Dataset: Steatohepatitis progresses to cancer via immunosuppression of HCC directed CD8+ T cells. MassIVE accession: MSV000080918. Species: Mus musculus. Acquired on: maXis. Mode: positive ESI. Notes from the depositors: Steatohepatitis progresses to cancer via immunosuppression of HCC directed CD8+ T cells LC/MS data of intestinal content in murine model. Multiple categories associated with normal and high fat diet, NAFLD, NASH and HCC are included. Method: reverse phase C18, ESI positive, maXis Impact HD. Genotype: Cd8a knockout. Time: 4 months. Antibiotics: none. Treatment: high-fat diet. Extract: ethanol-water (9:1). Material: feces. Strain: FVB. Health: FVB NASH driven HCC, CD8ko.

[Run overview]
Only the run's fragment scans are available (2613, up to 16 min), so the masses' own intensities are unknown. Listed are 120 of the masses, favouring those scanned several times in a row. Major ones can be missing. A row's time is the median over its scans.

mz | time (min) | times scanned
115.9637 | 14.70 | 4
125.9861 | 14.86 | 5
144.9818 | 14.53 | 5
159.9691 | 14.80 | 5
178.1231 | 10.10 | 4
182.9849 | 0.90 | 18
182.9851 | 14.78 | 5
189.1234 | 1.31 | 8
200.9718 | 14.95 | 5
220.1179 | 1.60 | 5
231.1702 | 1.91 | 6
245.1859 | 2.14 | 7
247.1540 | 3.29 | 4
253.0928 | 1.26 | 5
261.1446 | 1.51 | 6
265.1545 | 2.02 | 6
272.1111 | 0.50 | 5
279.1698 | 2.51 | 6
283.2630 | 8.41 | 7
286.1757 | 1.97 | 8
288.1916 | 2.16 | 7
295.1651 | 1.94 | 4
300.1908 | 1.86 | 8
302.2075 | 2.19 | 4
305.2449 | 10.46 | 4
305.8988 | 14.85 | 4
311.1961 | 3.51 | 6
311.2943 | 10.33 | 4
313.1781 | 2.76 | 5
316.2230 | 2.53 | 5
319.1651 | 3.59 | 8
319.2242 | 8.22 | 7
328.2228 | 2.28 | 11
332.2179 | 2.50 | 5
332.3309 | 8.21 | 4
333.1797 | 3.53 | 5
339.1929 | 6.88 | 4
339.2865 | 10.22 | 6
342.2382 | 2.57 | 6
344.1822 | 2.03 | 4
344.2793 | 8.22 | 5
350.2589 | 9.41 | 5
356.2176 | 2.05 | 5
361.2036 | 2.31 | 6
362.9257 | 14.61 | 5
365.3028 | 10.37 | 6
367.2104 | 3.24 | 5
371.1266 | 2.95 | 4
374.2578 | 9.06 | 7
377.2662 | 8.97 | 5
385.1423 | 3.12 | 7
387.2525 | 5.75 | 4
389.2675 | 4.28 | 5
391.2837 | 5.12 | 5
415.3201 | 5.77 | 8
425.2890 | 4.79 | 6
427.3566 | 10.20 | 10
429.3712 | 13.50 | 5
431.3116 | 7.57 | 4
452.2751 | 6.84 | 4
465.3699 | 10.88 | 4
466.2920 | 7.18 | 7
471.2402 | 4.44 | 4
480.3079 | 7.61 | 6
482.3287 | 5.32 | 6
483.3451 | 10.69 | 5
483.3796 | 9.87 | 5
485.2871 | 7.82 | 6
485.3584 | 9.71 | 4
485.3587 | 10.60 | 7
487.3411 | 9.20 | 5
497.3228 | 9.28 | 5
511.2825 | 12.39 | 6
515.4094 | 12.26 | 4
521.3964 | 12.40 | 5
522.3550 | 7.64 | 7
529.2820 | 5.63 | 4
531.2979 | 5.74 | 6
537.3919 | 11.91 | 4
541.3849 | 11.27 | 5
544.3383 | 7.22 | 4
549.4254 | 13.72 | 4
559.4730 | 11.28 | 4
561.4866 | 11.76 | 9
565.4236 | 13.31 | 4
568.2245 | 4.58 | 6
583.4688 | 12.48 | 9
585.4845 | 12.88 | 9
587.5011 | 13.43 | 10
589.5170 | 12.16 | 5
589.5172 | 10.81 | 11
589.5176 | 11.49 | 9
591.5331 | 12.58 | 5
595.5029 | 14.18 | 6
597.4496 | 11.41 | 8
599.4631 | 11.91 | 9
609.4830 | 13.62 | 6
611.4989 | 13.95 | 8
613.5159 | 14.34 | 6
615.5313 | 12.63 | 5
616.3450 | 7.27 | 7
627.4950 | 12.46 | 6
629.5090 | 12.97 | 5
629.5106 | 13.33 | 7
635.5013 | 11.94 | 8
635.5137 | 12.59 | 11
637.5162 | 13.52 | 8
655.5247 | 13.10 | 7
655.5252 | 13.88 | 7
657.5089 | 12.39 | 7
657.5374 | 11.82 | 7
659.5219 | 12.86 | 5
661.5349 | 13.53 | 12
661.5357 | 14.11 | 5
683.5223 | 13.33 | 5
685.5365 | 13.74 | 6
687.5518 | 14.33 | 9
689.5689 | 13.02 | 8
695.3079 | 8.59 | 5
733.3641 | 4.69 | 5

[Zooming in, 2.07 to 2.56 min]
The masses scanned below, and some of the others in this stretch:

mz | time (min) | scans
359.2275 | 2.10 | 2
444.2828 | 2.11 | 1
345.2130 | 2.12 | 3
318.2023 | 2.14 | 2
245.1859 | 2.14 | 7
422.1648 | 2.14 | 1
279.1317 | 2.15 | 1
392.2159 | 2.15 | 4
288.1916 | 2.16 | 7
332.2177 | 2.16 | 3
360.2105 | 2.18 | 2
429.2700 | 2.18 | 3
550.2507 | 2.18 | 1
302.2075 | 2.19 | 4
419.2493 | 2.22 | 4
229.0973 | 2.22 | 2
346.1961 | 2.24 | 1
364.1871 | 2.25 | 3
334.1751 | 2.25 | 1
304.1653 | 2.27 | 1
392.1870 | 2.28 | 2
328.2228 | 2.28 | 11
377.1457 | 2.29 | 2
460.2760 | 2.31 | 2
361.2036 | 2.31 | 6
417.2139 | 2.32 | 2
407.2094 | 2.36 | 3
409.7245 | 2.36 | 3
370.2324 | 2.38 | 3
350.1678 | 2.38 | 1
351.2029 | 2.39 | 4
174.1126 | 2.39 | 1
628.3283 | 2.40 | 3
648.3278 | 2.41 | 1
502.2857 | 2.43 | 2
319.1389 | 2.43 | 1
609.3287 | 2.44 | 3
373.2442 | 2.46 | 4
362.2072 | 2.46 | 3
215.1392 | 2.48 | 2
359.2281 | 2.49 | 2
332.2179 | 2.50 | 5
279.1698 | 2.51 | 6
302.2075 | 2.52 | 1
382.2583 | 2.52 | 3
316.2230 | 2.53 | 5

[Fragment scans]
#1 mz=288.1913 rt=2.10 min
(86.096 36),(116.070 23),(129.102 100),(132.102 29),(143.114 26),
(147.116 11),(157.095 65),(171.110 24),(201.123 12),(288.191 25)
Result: Likely formula C13H25N3O4 ([M+H]+, ion C13H26N3O4+).
Assigned peaks:
- 86.096 = C5H12N+
- 116.070 = C5H10NO2+
- 129.102 = C6H13N2O+
- 132.102 = C6H14NO2+
- 147.116 = C11H15+
- 201.123 = C9H17N2O3+ (C4H9NO lost)
- 288.191 = C13H26N3O4+ (precursor)
Ranked candidates for C13H25N3O4 [M+H]+:
- Gly-Val-Leu, CC(C)CC(NC(=O)C(NC(=O)CN)C(C)C)C(=O)O, p=16%
- Gly-Leu-Val, CC(C)CC(NC(=O)CN)C(=O)NC(C(=O)O)C(C)C, p=11%
- Gly-Val-Ile, CCC(C)C(NC(=O)C(NC(=O)CN)C(C)C)C(=O)O, p=9%
- Gly-Ile-Val, CCC(C)C(NC(=O)CN)C(=O)NC(C(=O)O)C(C)C, p=7%
- something else, p=57%

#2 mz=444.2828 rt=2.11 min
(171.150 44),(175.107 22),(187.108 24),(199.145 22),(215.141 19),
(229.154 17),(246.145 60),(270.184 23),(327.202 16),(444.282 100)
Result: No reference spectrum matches. No formula scored well.

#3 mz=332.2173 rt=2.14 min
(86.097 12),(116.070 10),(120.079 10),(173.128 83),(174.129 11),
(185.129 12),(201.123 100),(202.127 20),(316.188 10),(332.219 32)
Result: Likely formula C15H29N3O5 ([M+H]+, ion C15H30N3O5+). A better scan would help confirm this.
Assigned peaks:
- 86.097 = C5H12N+
- 116.070 = C5H10NO2+
- 173.128 = C8H17N2O2+
- 185.129 = C9H17N2O2+
- 201.123 = C9H17N2O3+
- 332.219 = C15H30N3O5+ (precursor)

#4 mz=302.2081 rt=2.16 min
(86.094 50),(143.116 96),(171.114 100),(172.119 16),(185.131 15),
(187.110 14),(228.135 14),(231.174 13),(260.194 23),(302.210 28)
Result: Tentative composition C14H28N3O4+. A better scan would help confirm this.

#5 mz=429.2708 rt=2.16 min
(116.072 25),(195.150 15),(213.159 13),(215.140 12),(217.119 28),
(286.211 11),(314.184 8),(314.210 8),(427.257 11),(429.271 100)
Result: The ion is C20H37N4O6+. A better scan would help confirm this.

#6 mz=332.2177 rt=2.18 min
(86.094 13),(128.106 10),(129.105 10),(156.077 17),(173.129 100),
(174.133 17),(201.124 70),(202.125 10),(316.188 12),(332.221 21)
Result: Likely formula C15H29N3O5 ([M+H]+, ion C15H30N3O5+).

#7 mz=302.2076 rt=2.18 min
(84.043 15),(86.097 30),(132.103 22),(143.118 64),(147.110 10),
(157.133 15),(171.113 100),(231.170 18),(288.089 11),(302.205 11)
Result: Likely formula C14H27N3O4 ([M+H]+, ion C14H28N3O4+). A better scan would help confirm this.
Assigned peaks:
- 86.097 = C5H12N+
- 143.118 = C7H15N2O+
- 157.133 = C8H17N2O+
- 171.113 = C8H15N2O2+
- 231.170 = C11H23N2O3+ (C3H5NO lost)
- 302.205 = C14H28N3O4+ (precursor)
Ranked candidates for C14H27N3O4 [M+H]+:
- Ala-Leu-Val, CC(C)CC(NC(=O)C(C)N)C(=O)NC(C(=O)O)C(C)C, p=16%
- Ala-Ile-Val, CCC(C)C(NC(=O)C(C)N)C(=O)NC(C(=O)O)C(C)C, p=8%
- Ala-Val-Leu, CC(C)CC(NC(=O)C(NC(=O)C(C)N)C(C)C)C(=O)O, p=3%
- something else, p=73%

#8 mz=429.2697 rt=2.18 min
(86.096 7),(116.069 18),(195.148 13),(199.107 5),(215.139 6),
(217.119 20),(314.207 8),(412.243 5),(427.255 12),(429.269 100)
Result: Tentative composition C20H37N4O6+.

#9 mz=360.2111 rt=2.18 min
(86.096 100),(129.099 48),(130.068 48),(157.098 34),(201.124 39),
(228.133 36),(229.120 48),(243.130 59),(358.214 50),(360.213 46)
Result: The ion is C16H30N3O6+. A better scan would help confirm this.

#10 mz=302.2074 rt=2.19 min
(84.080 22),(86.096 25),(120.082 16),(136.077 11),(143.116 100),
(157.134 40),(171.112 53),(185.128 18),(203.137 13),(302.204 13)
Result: Likely formula C14H27N3O4 ([M+H]+, ion C14H28N3O4+). A better scan would help confirm this.
Assigned peaks:
- 84.080 = C5H10N+
- 86.096 = C5H12N+
- 157.134 = C8H17N2O+
- 171.112 = C8H15N2O2+
- 185.128 = C9H17N2O2+
- 302.204 = C14H28N3O4+ (precursor)
Ranked candidates for C14H27N3O4 [M+H]+:
- Ala-Leu-Val, CC(C)CC(NC(=O)C(C)N)C(=O)NC(C(=O)O)C(C)C, p=16%
- Ala-Ile-Val, CCC(C)C(NC(=O)C(C)N)C(=O)NC(C(=O)O)C(C)C, p=8%
- Ala-Val-Leu, CC(C)CC(NC(=O)C(NC(=O)C(C)N)C(C)C)C(=O)O, p=3%
- something else, p=73%

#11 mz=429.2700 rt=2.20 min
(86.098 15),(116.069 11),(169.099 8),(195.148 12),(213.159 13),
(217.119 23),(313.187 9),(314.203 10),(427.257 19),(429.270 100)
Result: The ion is C20H37N4O6+. A better scan would help confirm this.

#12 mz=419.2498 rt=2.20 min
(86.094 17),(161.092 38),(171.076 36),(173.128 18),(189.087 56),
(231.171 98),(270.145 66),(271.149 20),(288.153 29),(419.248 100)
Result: Tentative composition C18H35N4O7+.
Assigned peaks:
- 161.092 = C6H13N2O3+
- 171.076 = C7H11N2O3+
- 173.128 = C8H17N2O2+
- 189.087 = C7H13N2O4+
- 231.171 = C11H23N2O3+
- 270.145 = C12H20N3O4+
- 419.248 = C18H35N4O7+ (precursor)
Ranked candidates for C18H34N4O7 [M+H]+:
- CC(C)CC(NC(=O)C(NC(=O)C(NC(=O)C(N)CO)C(C)O)C(C)C)C(=O)O, p=15%
- CCC(C)C(NC(=O)C(NC(=O)C(NC(=O)C(N)CO)C(C)O)C(C)C)C(=O)O (in silico), p=3%
- something else, p=82%

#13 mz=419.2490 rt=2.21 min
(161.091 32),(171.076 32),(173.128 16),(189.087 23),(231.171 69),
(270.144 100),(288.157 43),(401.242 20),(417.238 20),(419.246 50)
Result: Likely formula C18H34N4O7 ([M+H]+, ion C18H35N4O7+).
Assigned peaks:
- 161.091 = C6H13N2O3+
- 171.076 = C7H11N2O3+
- 173.128 = C8H17N2O2+
- 189.087 = C7H13N2O4+
- 270.144 = C12H20N3O4+
- 419.246 = C18H35N4O7+ (precursor)
Ranked candidates for C18H34N4O7 [M+H]+:
- CC(C)CC(NC(=O)C(NC(=O)C(NC(=O)C(N)CO)C(C)O)C(C)C)C(=O)O, p=12%
- something else, p=88%

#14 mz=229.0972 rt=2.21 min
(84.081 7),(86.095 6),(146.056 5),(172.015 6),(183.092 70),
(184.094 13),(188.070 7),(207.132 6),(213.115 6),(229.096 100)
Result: Likely formula C13H12N2O2 ([M+H]+, ion C13H13N2O2+).
Assigned peaks:
- 183.092 = C12H11N2+ (CH2O2 lost)
- 188.070 = C11H10NO2+ (C2H3N lost)
- 229.096 = C13H13N2O2+ (precursor)

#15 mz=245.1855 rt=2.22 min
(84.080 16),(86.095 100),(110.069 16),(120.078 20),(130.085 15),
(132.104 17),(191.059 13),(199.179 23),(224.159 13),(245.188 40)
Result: Likely formula C12H24N2O3 ([M+H]+, ion C12H25N2O3+).

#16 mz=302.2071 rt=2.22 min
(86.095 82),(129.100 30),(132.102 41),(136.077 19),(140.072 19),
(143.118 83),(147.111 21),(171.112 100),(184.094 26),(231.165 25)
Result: Tentative composition C14H28N3O4+.

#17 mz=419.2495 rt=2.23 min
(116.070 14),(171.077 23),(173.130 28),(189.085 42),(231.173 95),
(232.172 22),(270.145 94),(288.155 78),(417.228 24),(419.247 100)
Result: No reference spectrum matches. No formula scored well. Low-mass fragments fit 171.077 C7H11N2O3+, 116.070 C5H10NO2+.

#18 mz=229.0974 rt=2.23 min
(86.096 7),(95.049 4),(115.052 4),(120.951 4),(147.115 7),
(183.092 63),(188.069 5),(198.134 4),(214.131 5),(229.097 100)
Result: Tentatively CC1=NC(C(=O)O)Cc2c1[nH]c1ccccc21 (C13H12N2O2, [M+H]+). A better scan would help confirm this.
Assigned peaks:
- 95.049 = C6H7O+
- 183.092 = C12H11N2+ (CH2O2 lost)
- 229.097 = C13H13N2O2+ (precursor)
Ranked candidates for C13H12N2O2 [M+H]+:
- CC1=NC(C(=O)O)Cc2c1[nH]c1ccccc21, p=56%
- something else, p=44%

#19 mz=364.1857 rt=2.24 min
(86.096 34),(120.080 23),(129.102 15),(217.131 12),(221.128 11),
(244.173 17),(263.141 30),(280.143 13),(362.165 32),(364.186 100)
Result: Tentative composition C18H26N3O5+. A better scan would help confirm this.

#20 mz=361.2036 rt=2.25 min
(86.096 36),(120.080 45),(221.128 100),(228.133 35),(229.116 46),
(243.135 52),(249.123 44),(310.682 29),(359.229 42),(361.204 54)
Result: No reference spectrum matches. No formula scored well. Low-mass fragments fit 86.096 C5H12N+. Possible markers: 86.096 (leucine or isoleucine immonium).

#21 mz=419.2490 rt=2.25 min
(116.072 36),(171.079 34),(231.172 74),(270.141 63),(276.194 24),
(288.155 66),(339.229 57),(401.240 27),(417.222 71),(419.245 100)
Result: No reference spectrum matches. No formula scored well. Neutral losses: H2O to 401.240.

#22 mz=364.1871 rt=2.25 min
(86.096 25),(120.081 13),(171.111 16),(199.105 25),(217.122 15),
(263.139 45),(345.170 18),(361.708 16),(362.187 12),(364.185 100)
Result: Tentative composition C18H26N3O5+. A better scan would help confirm this.

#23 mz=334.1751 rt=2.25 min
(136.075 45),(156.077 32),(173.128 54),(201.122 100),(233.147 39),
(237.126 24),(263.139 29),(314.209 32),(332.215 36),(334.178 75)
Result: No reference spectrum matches. No formula scored well. Low-mass fragments fit 156.077 C6H10N3O2+.

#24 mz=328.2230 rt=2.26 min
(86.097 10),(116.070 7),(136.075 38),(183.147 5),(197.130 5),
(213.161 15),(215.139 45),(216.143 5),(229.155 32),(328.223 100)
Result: Tentatively Ile-Pro-Val, CCC(C)C(N)C(=O)N1CCCC1C(=O)NC(C(=O)O)C(C)C or a related isomer (C16H29N3O4, [M+H]+).
Assigned peaks:
- 86.097 = C5H12N+
- 116.070 = C5H10NO2+
- 136.075 = C8H10NO+
- 215.139 = C10H19N2O3+
- 229.155 = C11H21N2O3+ (C5H9NO lost)
- 328.223 = C16H30N3O4+ (precursor)
Ranked candidates for C16H29N3O4 [M+H]+:
- Ile-Pro-Val, CCC(C)C(N)C(=O)N1CCCC1C(=O)NC(C(=O)O)C(C)C, p=14%
- Leu-Pro-Val, CC(C)CC(N)C(=O)N1CCCC1C(=O)NC(C(=O)O)C(C)C, p=6%
- Leu-Val-Pro, CC(C)CC(N)C(=O)NC(C(=O)N1CCCC1C(=O)O)C(C)C, p=3%
- something else, p=77%

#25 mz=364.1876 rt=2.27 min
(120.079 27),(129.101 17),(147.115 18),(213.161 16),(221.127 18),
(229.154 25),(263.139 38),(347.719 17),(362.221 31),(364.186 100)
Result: Tentative composition C18H26N3O5+. A better scan would help confirm this.

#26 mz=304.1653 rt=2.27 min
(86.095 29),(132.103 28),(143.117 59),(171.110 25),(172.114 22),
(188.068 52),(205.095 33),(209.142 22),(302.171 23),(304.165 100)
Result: Tentative composition C16H22N3O3+.

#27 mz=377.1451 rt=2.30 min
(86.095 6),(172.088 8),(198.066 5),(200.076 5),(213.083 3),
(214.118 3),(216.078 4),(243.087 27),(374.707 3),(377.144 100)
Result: Tentatively Riboflavin, Cc1cc2nc3c(=O)[nH]c(=O)nc-3n(CC(O)C(O)C(O)CO)c2cc1C (C17H20N4O6, [M+H]+). Likely class: Pteridines and derivatives.
Assigned peaks:
- 172.088 = C10H10N3+
- 198.066 = C11H8N3O+
- 213.083 = C4H13N4O6+
- 214.118 = C9H16N3O3+
- 377.144 = C17H21N4O6+ (precursor)
Ranked candidates for C17H20N4O6 [M+H]+:
- Riboflavin, Cc1cc2nc3c(=O)[nH]c(=O)nc-3n(CC(O)C(O)C(O)CO)c2cc1C, p=61%
- Cc1ccc2c(nc3c(=O)[nH]c(=O)nc-3n2CC(O)C(O)C(O)CO)c1C, p=8%
- C=c1nc2c(c(=O)[nH]1)=Nc1cc(C)c(O)cc1N2CC(O)C(O)C(O)CO, p=6%
- Cc1ccc2nc3c(=O)[nH]c(=O)nc-3n(CC(O)C(O)C(O)CO)c2c1C, p=3%
- something else, p=22%

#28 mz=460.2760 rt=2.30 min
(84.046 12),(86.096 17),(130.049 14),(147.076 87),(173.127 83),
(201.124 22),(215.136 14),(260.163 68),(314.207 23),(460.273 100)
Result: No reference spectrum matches. No formula scored well. Low-mass fragments fit 147.076 C5H11N2O3+, 130.049 C5H8NO3+, 86.096 C5H12N+. Possible markers: 86.096 (leucine or isoleucine immonium).

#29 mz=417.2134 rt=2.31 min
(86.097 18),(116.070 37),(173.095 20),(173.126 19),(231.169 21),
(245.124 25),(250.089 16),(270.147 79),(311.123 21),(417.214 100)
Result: Likely formula C21H28N4O5 ([M+H]+, ion C21H29N4O5+).
Assigned peaks:
- 86.097 = C5H12N+
- 116.070 = C5H10NO2+
- 173.095 = C10H11N3+•
- 245.124 = C9H17N4O4+
- 417.214 = C21H29N4O5+ (precursor)
Ranked candidates for C21H28N4O5 [M+H]+:
- NC(Cc1ccccc1)C(=O)N1CCCC1C(=O)NCC(=O)N1CCCC1C(=O)O, p=38%
- O=C(O)CNC(=O)C1CCCN1C(=O)C(Cc1ccccc1)NC(=O)C1CCCN1, p=5%
- something else, p=57%

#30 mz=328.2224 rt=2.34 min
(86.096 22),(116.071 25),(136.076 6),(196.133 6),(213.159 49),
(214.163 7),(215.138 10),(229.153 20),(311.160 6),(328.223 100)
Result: Likely formula C16H29N3O4 ([M+H]+, ion C16H30N3O4+). Likely class: Carboxylic acids and derivatives.
Assigned peaks:
- 86.096 = C5H12N+
- 116.071 = C5H10NO2+
- 136.076 = C8H10NO+
- 196.133 = C11H18NO2+
- 213.159 = C11H21N2O2+
- 215.138 = C10H19N2O3+
- 328.223 = C16H30N3O4+ (precursor)
Ranked candidates for C16H29N3O4 [M+H]+:
- Leu-Val-Pro, CC(C)CC(N)C(=O)NC(C(=O)N1CCCC1C(=O)O)C(C)C, p=6%
- Ile-Val-Pro, CCC(C)C(N)C(=O)NC(C(=O)N1CCCC1C(=O)O)C(C)C, p=4%
- Val-Leu-Pro, CC(C)CC(NC(=O)C(N)C(C)C)C(=O)N1CCCC1C(=O)O, p=3%
- something else, p=87%

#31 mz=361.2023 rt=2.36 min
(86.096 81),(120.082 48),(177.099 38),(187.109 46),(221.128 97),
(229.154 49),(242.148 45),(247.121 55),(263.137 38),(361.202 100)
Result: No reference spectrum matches. No formula scored well. Low-mass fragments fit 86.096 C5H12N+. Possible markers: 86.096 (leucine or isoleucine immonium).

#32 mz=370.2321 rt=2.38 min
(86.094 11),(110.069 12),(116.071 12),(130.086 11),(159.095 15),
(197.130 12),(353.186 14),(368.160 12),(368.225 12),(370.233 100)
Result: Tentative composition C18H32N3O5+. A better scan would help confirm this.

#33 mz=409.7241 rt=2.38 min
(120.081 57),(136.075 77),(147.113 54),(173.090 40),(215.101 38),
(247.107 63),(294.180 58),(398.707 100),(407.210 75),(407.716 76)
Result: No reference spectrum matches. No formula scored well. Low-mass fragments fit 147.113 C6H15N2O2+, 120.081 C8H10N+. Possible markers: 120.081 (phenylalanine immonium).

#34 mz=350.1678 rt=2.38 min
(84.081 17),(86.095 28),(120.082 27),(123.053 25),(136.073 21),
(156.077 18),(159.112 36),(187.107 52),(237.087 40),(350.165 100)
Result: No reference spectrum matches. No formula scored well. Low-mass fragments fit 156.077 C6H10N3O2+, 84.081 C5H10N+. Possible markers: 84.081 (lysine or pipecolate immonium).

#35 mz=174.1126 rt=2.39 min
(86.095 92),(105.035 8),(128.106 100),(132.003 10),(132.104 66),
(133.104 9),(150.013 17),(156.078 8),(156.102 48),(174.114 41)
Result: The ion is C8H16NO3+. A better scan would help confirm this.

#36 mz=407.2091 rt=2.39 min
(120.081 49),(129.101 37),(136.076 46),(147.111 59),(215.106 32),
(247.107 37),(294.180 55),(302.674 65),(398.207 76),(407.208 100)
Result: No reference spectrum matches. No formula scored well. Low-mass fragments fit 136.076 C8H10NO+, 120.081 C8H10N+. Possible markers: 136.076 (tyrosine immonium), 120.081 (phenylalanine immonium).

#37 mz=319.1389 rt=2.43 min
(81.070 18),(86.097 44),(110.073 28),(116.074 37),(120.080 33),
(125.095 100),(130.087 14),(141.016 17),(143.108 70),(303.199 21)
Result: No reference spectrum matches. No formula scored well. Neutral losses: C6H8O6 to 143.108. Low-mass fragments fit 130.087 C6H12NO2+, 81.070 C6H9+.

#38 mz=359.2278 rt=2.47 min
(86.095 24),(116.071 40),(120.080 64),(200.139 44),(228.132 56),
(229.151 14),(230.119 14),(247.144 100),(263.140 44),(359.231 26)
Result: Tentative composition C16H31N4O5+.
Assigned peaks:
- 116.071 = C5H10NO2+
- 120.080 = C8H10N+
- 200.139 = C9H18N3O2+
- 247.144 = C14H19N2O2+
- 263.140 = C14H19N2O3+
- 359.231 = C16H31N4O5+ (precursor)

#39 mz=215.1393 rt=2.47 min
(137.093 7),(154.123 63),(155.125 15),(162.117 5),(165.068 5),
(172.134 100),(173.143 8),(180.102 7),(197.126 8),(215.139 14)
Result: Likely formula C10H18N2O3 ([M+H]+, ion C10H19N2O3+). A better scan would help confirm this.
Assigned peaks:
- 154.123 = C9H16NO+ (CH3NO2 lost)
- 172.134 = C9H18NO2+ (HNCO lost)
- 180.102 = C10H14NO2+ (H2O + NH3 lost)
- 215.139 = C10H19N2O3+ (precursor)
Ranked candidates for C10H18N2O3 [M+H]+:
- Dethiobiotin, CC1NC(=O)NC1CCCCCC(=O)O, p=21%
- something else, p=79%

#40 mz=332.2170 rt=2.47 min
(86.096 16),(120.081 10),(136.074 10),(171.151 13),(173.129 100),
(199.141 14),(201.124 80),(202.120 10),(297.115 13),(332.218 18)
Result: Likely formula C15H29N3O5 ([M+H]+, ion C15H30N3O5+). A better scan would help confirm this.
Assigned peaks:
- 86.096 = C5H12N+
- 120.081 = C8H10N+
- 173.129 = C8H17N2O2+
- 201.124 = C9H17N2O3+
- 332.218 = C15H30N3O5+ (precursor)
Ranked candidates for C15H29N3O5 [M+H]+:
- Ser-Leu-Leu, CC(C)CC(NC(=O)C(CC(C)C)NC(=O)C(N)CO)C(=O)O, p=14%
- Ser-Ile-Ile, CCC(C)C(NC(=O)C(NC(=O)C(N)CO)C(C)CC)C(=O)O, p=10%
- Ser-Ile-Leu, CCC(C)C(NC(=O)C(N)CO)C(=O)NC(CC(C)C)C(=O)O, p=8%
- Ser-Leu-Ile, CCC(C)C(NC(=O)C(CC(C)C)NC(=O)C(N)CO)C(=O)O, p=5%
- Thr-Val-Leu, CC(C)CC(NC(=O)C(NC(=O)C(N)C(C)O)C(C)C)C(=O)O, p=5%
- something else, p=58%

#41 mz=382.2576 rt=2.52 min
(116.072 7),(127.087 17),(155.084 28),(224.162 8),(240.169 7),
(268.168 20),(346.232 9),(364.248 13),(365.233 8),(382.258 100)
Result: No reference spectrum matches. No formula scored well. Neutral losses: H2O to 364.248.

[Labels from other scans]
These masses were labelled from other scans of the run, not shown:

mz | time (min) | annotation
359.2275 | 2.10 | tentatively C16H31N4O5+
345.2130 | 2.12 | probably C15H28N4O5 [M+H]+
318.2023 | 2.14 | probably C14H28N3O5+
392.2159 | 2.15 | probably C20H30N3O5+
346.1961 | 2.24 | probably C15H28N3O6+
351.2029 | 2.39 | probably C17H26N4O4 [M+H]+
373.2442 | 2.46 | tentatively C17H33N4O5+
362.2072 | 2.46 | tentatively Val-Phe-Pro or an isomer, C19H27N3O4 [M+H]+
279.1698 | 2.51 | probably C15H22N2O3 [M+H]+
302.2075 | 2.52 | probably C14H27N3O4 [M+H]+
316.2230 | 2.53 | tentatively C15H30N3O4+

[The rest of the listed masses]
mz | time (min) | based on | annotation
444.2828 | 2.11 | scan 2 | no label
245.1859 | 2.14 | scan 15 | probably C12H24N2O3 [M+H]+
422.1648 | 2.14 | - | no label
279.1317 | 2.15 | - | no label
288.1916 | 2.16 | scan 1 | probably C13H25N3O4 [M+H]+
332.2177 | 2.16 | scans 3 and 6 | probably C15H29N3O5 [M+H]+
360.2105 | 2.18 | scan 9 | probably C16H30N3O6+
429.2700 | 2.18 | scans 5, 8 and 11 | probably C20H37N4O6+
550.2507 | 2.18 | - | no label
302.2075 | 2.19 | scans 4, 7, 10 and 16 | probably C14H27N3O4 [M+H]+
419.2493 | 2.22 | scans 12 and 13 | probably C18H34N4O7 [M+H]+
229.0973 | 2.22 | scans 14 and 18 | tentatively CC1=NC(C(=O)O)Cc2c1[nH]c1ccccc21, C13H12N2O2 [M+H]+
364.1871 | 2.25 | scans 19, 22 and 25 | tentatively C18H26N3O5+
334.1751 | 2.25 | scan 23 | no label
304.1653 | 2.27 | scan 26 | tentatively C16H22N3O3+
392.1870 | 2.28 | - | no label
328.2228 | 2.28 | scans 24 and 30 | tentatively Ile-Pro-Val or an isomer, C16H29N3O4 [M+H]+
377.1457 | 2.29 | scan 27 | tentatively Riboflavin, C17H20N4O6 [M+H]+
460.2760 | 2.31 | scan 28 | no label
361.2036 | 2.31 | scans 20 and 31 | no label
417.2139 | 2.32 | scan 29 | probably C21H28N4O5 [M+H]+
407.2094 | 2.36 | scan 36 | no label
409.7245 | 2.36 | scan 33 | no label
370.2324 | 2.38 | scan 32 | tentatively C18H32N3O5+
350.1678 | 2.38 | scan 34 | no label
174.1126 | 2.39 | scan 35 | probably C8H16NO3+
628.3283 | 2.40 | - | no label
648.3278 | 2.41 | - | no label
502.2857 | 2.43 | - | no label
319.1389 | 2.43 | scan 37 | no label
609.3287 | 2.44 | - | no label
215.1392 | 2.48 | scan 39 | probably C10H18N2O3 [M+H]+
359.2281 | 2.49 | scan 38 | tentatively C16H31N4O5+
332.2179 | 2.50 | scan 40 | probably C15H29N3O5 [M+H]+
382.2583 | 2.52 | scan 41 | no label